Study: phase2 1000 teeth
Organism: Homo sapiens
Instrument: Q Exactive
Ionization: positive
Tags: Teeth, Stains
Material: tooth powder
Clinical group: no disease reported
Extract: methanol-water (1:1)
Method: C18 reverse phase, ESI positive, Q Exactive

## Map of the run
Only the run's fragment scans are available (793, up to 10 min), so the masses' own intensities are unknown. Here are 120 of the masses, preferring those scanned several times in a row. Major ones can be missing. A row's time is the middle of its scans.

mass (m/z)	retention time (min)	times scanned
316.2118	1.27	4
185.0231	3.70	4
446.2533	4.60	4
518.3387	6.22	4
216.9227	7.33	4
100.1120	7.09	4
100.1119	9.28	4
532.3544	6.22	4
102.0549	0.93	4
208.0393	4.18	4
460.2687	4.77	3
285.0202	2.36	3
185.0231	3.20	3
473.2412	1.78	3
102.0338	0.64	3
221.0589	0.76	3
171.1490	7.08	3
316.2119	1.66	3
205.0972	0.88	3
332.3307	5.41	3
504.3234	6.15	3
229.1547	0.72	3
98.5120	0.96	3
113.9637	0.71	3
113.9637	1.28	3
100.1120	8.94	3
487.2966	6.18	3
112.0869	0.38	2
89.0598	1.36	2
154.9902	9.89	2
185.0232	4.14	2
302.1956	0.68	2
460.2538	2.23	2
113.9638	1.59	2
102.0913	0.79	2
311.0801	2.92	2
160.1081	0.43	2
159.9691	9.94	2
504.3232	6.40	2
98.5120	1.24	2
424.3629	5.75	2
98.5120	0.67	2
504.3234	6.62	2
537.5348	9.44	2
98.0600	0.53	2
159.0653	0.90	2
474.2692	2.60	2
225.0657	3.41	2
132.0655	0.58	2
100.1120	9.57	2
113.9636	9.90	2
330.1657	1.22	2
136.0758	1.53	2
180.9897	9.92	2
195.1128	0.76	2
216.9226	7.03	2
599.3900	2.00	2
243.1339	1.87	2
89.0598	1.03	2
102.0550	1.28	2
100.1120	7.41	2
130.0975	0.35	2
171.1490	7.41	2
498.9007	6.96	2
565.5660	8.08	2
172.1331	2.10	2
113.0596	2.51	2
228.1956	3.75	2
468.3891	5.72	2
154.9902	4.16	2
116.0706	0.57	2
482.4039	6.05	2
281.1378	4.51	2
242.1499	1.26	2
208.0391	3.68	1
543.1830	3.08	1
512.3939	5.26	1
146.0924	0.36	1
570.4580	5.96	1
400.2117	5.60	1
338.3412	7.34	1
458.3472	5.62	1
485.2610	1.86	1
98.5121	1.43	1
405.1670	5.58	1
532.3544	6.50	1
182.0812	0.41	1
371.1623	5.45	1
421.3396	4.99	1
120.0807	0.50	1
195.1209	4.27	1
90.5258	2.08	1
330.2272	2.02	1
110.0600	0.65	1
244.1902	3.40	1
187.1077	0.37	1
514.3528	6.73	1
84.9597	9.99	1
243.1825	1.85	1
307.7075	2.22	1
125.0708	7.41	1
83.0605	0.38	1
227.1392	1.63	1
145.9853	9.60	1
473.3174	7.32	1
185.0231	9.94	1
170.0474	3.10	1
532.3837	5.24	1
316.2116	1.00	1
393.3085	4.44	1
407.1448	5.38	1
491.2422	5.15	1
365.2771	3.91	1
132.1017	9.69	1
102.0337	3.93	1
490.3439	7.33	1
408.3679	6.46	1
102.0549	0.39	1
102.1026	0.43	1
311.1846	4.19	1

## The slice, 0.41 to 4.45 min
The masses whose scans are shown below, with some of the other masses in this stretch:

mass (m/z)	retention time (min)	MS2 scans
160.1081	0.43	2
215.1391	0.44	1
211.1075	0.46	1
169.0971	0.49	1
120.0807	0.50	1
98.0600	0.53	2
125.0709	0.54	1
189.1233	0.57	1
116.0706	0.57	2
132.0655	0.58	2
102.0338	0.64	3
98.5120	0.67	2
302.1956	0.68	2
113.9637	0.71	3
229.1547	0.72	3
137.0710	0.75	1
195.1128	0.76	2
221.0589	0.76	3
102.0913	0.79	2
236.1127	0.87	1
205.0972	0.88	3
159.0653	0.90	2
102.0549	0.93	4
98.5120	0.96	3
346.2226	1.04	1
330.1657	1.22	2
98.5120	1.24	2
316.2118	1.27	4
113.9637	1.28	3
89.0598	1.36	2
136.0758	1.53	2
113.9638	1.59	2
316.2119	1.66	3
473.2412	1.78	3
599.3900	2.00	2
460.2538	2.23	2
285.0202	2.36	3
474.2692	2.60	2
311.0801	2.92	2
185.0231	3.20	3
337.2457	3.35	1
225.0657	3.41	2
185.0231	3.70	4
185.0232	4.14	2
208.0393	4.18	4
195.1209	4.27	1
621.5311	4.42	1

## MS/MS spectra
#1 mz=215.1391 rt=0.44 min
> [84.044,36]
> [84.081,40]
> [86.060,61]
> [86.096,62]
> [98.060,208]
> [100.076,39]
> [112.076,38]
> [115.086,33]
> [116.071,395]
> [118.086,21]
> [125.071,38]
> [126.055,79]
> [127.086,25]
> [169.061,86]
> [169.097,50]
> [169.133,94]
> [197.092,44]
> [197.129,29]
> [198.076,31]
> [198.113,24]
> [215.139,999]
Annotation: Likely formula C10H18N2O3 ([M+H]+, ion C10H19N2O3+). Likely class: Carboxylic acids and derivatives.
Peaks:
  84.044 C4H6NO+
  84.081 C5H10N+
  86.060 C4H8NO+
  86.096 C5H12N+
  98.060 C5H8NO+
  100.076 C5H10NO+
  112.076 C6H10NO+
  115.086 C5H11N2O+
  116.071 C5H10NO2+ (C5H9NO lost)
  118.086 C5H12NO2+ (C5H7NO lost)
  125.071 C6H9N2O+ (C4H10O2 lost)
  126.055 C6H8NO2+ (C4H11NO lost)
  127.086 C6H11N2O+ (C4H8O2 lost)
  169.097 C8H13N2O2+ (C2H6O lost)
  169.133 C9H17N2O+ (CH2O2 lost)
  197.129 C10H17N2O2+ (H2O lost)
  198.113 C10H16NO3+ (NH3 lost)
  215.139 precursor

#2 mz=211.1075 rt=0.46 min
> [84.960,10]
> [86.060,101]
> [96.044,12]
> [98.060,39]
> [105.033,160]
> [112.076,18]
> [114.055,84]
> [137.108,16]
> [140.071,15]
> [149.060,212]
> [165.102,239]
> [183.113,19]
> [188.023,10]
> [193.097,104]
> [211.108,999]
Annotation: Likely formula C10H14N2O3 ([M+H]+, ion C10H15N2O3+). Likely class: Carboxylic acids and derivatives.
Peaks:
  86.060 C4H8NO+
  96.044 C5H6NO+
  98.060 C5H8NO+
  105.033 C7H5O+
  112.076 C6H10NO+ (C4H5NO2 lost)
  114.055 C5H8NO2+ (C5H7NO lost)
  137.108 C8H13N2+ (C2H2O3 lost)
  140.071 C7H10NO2+ (C3H5NO lost)
  149.060 C9H9O2+ (CH6N2O lost)
  165.102 C9H13N2O+ (CH2O2 lost)
  183.113 C9H15N2O2+ (CO lost)
  193.097 C10H13N2O2+ (H2O lost)
  211.108 precursor
Possible structures for C10H14N2O3 [M+H]+ (probability):
  Cyclic-Pro-hyp, O=C1C2CC(O)CN2C(=O)C2CCCN12 (24%)
  Pelopurin A, O=C1C2CCCN2C(=O)C2(O)CCCN12 (14%)
  C=CCC1C(=O)N2CCCC2C(=O)N1O (5%)
  other (57%)

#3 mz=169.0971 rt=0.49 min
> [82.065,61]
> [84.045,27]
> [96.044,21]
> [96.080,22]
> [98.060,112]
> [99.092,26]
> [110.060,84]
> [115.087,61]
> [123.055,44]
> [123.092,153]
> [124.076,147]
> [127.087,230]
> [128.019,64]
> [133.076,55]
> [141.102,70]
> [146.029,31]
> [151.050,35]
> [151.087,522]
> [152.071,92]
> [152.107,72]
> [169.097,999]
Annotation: Composition C8H13N2O2+; not identified further.
Peaks:
  82.065 C5H8N+ (C3H5NO2 lost)
  84.045 C4H6NO+ (C4H7NO lost)
  96.044 C5H6NO+ (C3H7NO lost)
  96.080 C6H10N+ (C2H3NO2 lost)
  98.060 C5H8NO+ (C3H5NO lost)
  99.092 C5H11N2+ (C3H2O2 lost)
  110.060 C6H8NO+ (C2H5NO lost)
  115.087 C5H11N2O+ (C3H2O lost)
  123.055 C6H7N2O+ (C2H6O lost)
  123.092 C7H11N2+ (CH2O2 lost)
  124.076 C7H10NO+ (CH3NO lost)
  127.087 C6H11N2O+ (C2H2O lost)
  133.076 C8H9N2+ (2 H2O lost)
  141.102 C7H13N2O+ (CO lost)
  151.087 C8H11N2O+ (H2O lost)
  152.071 C8H10NO2+ (NH3 lost)
  169.097 precursor

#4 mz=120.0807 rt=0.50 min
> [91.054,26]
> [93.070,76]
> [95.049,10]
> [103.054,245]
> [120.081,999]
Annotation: Composition C8H10N+; not identified further.
Peaks:
  91.054 C7H7+ (CH3N lost)
  93.070 C7H9+ (HCN lost)
  103.054 C8H7+ (NH3 lost)
  120.081 precursor

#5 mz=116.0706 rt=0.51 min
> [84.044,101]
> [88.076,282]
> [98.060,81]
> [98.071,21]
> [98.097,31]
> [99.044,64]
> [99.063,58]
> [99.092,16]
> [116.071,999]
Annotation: Composition C5H10NO2+; not identified further.
Peaks:
  84.044 C4H6NO+ (CH4O lost)
  88.076 C4H10NO+ (CO lost)
  98.060 C5H8NO+ (H2O lost)
  99.044 C5H7O2+ (NH3 lost)
  116.071 precursor

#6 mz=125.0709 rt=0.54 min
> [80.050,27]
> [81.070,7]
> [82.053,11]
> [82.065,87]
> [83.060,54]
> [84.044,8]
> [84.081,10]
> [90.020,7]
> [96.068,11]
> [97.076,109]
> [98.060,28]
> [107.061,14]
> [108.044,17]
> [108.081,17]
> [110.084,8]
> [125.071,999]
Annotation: Likely formula C6H8N2O ([M+H]+, ion C6H9N2O+).
Peaks:
  80.050 C5H6N+ (CH3NO lost)
  82.065 C5H8N+ (HNCO lost)
  83.060 C4H7N2+ (C2H2O lost)
  84.044 C4H6NO+ (C2H3N lost)
  97.076 C5H9N2+ (CO lost)
  98.060 C5H8NO+ (HCN lost)
  107.061 C6H7N2+ (H2O lost)
  108.044 C6H6NO+ (NH3 lost)
  125.071 precursor
Possible structures for C6H8N2O [M+H]+ (probability):
  4,6-dimethyl-1H-pyrimidin-2-one, Cc1cc(C)[nH]c(=O)n1 (7%)
  6-methyl-2-methylidene-1H-pyrimidin-4-one, C=C1NC(=O)C=C(C)N1 (6%)
  other (87%)

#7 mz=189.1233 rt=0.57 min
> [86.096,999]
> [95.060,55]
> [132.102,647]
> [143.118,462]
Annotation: Likely formula C8H16N2O3 ([M+H]+, ion C8H17N2O3+). Likely class: Carboxylic acids and derivatives.
Peaks:
  86.096 C5H12N+
  95.060 C5H7N2+
  132.102 C6H14NO2+ (C2H3NO lost)
  143.118 C7H15N2O+ (CH2O2 lost)
Possible structures for C8H16N2O3 [M+H]+ (probability):
  Gly-Ile, CCC(C)C(NC(=O)CN)C(=O)O (16%)
  Gly-Leu, CC(C)CC(NC(=O)CN)C(=O)O (12%)
  other (72%)

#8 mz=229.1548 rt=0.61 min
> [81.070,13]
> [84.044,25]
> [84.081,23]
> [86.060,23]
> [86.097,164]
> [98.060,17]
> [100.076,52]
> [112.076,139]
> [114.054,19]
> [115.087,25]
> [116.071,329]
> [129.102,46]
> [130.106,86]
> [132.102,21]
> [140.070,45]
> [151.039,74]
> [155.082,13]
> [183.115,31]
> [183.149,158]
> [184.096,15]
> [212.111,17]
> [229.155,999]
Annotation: Likely formula C11H20N2O3 ([M+H]+, ion C11H21N2O3+). Likely class: Carboxylic acids and derivatives.
Peaks:
  81.070 C6H9+
  84.044 C4H6NO+
  84.081 C5H10N+
  86.060 C4H8NO+
  86.097 C5H12N+
  98.060 C5H8NO+
  100.076 C5H10NO+
  112.076 C6H10NO+
  114.054 C5H8NO2+
  115.087 C5H11N2O+
  116.071 C5H10NO2+
  129.102 C6H13N2O+
  132.102 C6H14NO2+ (C5H7NO lost)
  140.070 C7H10NO2+ (C4H11NO lost)
  155.082 C7H11N2O2+ (C4H10O lost)
  183.149 C10H19N2O+ (CH2O2 lost)
  184.096 C9H14NO3+ (C2H7N lost)
  229.155 precursor
Possible structures for C11H20N2O3 [M+H]+ (probability):
  Leucylproline, CC(C)CC(N)C(=O)N1CCCC1C(=O)O (5%)
  Pro-ile, CCC(C)C(NC(=O)C1CCCN1)C(=O)O (4%)
  H-Ile-Pro-OH, CCC(C)C(N)C(=O)N1CCCC1C(=O)O (4%)
  other (87%)

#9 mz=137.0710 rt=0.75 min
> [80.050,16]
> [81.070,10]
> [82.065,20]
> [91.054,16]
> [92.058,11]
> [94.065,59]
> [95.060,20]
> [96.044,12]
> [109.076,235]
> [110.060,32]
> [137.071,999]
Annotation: Composition C7H9N2O+; not identified further.
Peaks:
  80.050 C5H6N+ (C2H3NO lost)
  81.070 C6H9+ (CN2O lost)
  82.065 C5H8N+ (C2HNO lost)
  94.065 C6H8N+ (HNCO lost)
  95.060 C5H7N2+ (C2H2O lost)
  96.044 C5H6NO+ (C2H3N lost)
  109.076 C6H9N2+ (CO lost)
  110.060 C6H8NO+ (HCN lost)
  137.071 precursor

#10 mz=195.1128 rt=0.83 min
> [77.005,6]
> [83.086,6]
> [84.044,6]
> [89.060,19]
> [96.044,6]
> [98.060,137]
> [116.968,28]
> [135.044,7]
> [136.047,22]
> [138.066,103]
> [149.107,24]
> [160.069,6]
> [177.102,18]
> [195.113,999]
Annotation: Composition C10H15N2O2+; not identified further.
Peaks:
  83.086 C6H11+
  84.044 C4H6NO+
  96.044 C5H6NO+ (C5H9NO lost)
  98.060 C5H8NO+ (C5H7NO lost)
  135.044 C8H7O2+ (C2H8N2 lost)
  149.107 C9H13N2+ (CH2O2 lost)
  177.102 C10H13N2O+ (H2O lost)
  195.113 precursor

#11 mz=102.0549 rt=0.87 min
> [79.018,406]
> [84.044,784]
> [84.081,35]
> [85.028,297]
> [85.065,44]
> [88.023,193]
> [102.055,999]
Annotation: Likely formula C4H7NO2 ([M+H]+, ion C4H8NO2+).
Peaks:
  84.044 C4H6NO+ (H2O lost)
  85.028 C4H5O2+ (NH3 lost)
  102.055 precursor
Possible structures (probability):
  .gamma.-Amino-.beta.-hydroxybutyric acid, NCC(O)CC(=O)O as [M+H-H2O]+ (19%)
  4-aminobut-2-enoic acid, NCC=CC(=O)O as [M+H]+ (4%)
  3-iminobutanoic acid, CC(=N)CC(=O)O as [M+H]+ (3%)
  other (74%)

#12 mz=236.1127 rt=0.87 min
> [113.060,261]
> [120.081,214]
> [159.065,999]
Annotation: Composition C9H18NO6+; not identified further.
Peaks:
  113.060 C6H9O2+
  159.065 C7H11O4+ (C2H7NO2 lost)

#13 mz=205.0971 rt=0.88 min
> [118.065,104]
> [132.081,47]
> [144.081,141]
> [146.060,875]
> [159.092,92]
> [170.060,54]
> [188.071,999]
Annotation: [M+H]+ of Tryptophan (C11H12N2O2); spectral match. NC(Cc1c[nH]c2ccccc12)C(=O)O The spectrum does not separate it from O=C(O)CNCc1c[nH]c2ccccc12. Compound class: Organoheterocyclic compounds / Indoles and derivatives.
Peaks:
  118.065 C8H8N+ (C3H5NO2 lost)
  132.081 C9H10N+ (C2H3NO2 lost)
  144.081 C10H10N+ (CH3NO2 lost)
  146.060 C9H8NO+ (C2H5NO lost)
  159.092 C10H11N2+ (CH2O2 lost)
  170.060 C11H8NO+ (H2O + NH3 lost)
  188.071 C11H10NO2+ (NH3 lost)

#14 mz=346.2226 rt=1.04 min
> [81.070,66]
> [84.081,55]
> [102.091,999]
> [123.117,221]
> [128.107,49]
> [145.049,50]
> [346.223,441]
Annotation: Likely formula C17H31NO6 ([M+H]+, ion C17H32NO6+).
Peaks:
  81.070 C6H9+
  84.081 C5H10N+
  102.091 C5H12NO+
  123.117 C9H15+
  128.107 C7H14NO+
  145.049 C6H9O4+
  346.223 precursor
Possible structures for C17H31NO6 [M+H]+ (probability):
  CC1(C)CC(OC(=O)CCC(=O)OCCO)CC(C)(C)N1CCO (in silico) (16%)
  CC1(C)CC(OCCOC(=O)CCC(=O)O)CC(C)(C)N1CCO (in silico) (5%)
  other (79%)

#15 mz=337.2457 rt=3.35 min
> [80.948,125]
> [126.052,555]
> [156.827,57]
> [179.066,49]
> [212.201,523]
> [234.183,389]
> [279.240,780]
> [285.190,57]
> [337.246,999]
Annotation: Likely 2-[3-(decanoylamino)propyl-dimethylazaniumyl]acetate, CCCCCCCCCC(=O)NCCC[N+](C)(C)CC(=O)[O-] (C17H34N2O3, [M+Na]+).
Peaks:
  126.052 C4H9NNaO2+
  212.201 C13H26NO+
  234.183 C13H25NNaO+
  279.240 C15H32N2NaO+ (C2H2O2 lost)
  337.246 precursor
Possible structures for C17H34N2O3 [M+Na]+ (probability):
  2-[3-(decanoylamino)propyl-dimethylazaniumyl]acetate, CCCCCCCCCC(=O)NCCC[N+](C)(C)CC(=O)[O-] (71%)
  other (29%)

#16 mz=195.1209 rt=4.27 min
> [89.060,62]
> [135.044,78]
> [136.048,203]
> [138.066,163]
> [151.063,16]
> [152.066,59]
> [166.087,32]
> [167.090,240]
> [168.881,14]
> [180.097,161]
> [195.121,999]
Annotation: Composition C11H16NO2+; not identified further. The selected precursor is its M+1 isotope peak.

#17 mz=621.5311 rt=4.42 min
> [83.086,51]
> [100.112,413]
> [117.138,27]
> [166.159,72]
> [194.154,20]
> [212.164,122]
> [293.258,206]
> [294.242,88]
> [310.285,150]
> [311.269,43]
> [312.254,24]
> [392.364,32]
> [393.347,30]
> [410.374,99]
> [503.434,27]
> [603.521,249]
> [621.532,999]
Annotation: Tentative composition C36H69N4O4+.
Peaks:
  83.086 C6H11+
  100.112 C6H14N+
  117.138 C6H17N2+
  166.159 C11H20N+
  194.154 C12H20NO+
  212.164 C12H22NO2+
  293.258 C18H33N2O+
  294.242 C18H32NO2+
  310.285 C18H36N3O+
  311.269 C18H35N2O2+
  312.254 C18H34NO3+
  392.364 C24H46N3O+
  393.347 C24H45N2O2+
  410.374 C24H48N3O2+
  603.521 C36H67N4O3+ (H2O lost)
  621.532 precursor

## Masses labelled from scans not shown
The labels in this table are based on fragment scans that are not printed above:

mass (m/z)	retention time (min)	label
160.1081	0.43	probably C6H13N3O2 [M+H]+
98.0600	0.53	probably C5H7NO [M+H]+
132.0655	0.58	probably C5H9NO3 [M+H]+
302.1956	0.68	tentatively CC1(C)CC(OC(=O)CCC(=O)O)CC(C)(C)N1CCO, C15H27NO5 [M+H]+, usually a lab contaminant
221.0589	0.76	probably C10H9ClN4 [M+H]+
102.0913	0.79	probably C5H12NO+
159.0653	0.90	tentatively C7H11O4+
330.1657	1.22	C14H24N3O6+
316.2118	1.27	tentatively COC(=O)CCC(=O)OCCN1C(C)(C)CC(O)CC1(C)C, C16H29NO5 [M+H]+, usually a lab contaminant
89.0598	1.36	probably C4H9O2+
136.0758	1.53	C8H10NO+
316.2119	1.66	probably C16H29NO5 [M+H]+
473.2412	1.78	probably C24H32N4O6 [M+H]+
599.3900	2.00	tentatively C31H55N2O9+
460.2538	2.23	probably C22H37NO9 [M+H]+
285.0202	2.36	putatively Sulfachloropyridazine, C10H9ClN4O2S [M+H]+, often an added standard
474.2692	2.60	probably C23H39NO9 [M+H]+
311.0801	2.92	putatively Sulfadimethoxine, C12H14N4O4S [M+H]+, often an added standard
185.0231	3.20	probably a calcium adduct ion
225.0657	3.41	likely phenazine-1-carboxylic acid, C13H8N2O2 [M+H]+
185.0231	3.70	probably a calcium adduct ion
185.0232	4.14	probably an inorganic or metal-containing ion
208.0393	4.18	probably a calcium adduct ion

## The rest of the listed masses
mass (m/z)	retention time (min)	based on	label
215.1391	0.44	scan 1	probably C10H18N2O3 [M+H]+
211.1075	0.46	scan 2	probably C10H14N2O3 [M+H]+
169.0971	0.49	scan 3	C8H13N2O2+
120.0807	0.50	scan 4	C8H10N+
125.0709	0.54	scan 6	probably C6H8N2O [M+H]+
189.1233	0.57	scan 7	probably C8H16N2O3 [M+H]+
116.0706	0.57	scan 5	C5H10NO2+
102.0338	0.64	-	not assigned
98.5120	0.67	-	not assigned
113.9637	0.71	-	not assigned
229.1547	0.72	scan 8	probably C11H20N2O3 [M+H]+
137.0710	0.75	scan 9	C7H9N2O+
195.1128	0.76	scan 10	C10H15N2O2+
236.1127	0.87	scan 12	C9H18NO6+
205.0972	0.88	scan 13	putatively Tryptophan or an isomer, C11H12N2O2 [M+H]+
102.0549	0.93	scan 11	probably C4H7NO2 [M+H]+
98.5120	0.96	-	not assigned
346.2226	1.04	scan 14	probably C17H31NO6 [M+H]+
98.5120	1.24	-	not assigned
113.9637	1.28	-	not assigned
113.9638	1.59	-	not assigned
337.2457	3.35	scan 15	likely 2-[3-(decanoylamino)propyl-dimethylazaniumyl]acetate, C17H34N2O3 [M+Na]+, usually a lab contaminant
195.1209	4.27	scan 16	perhaps an isotope peak of C11H16NO2+
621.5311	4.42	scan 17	tentatively C36H69N4O4+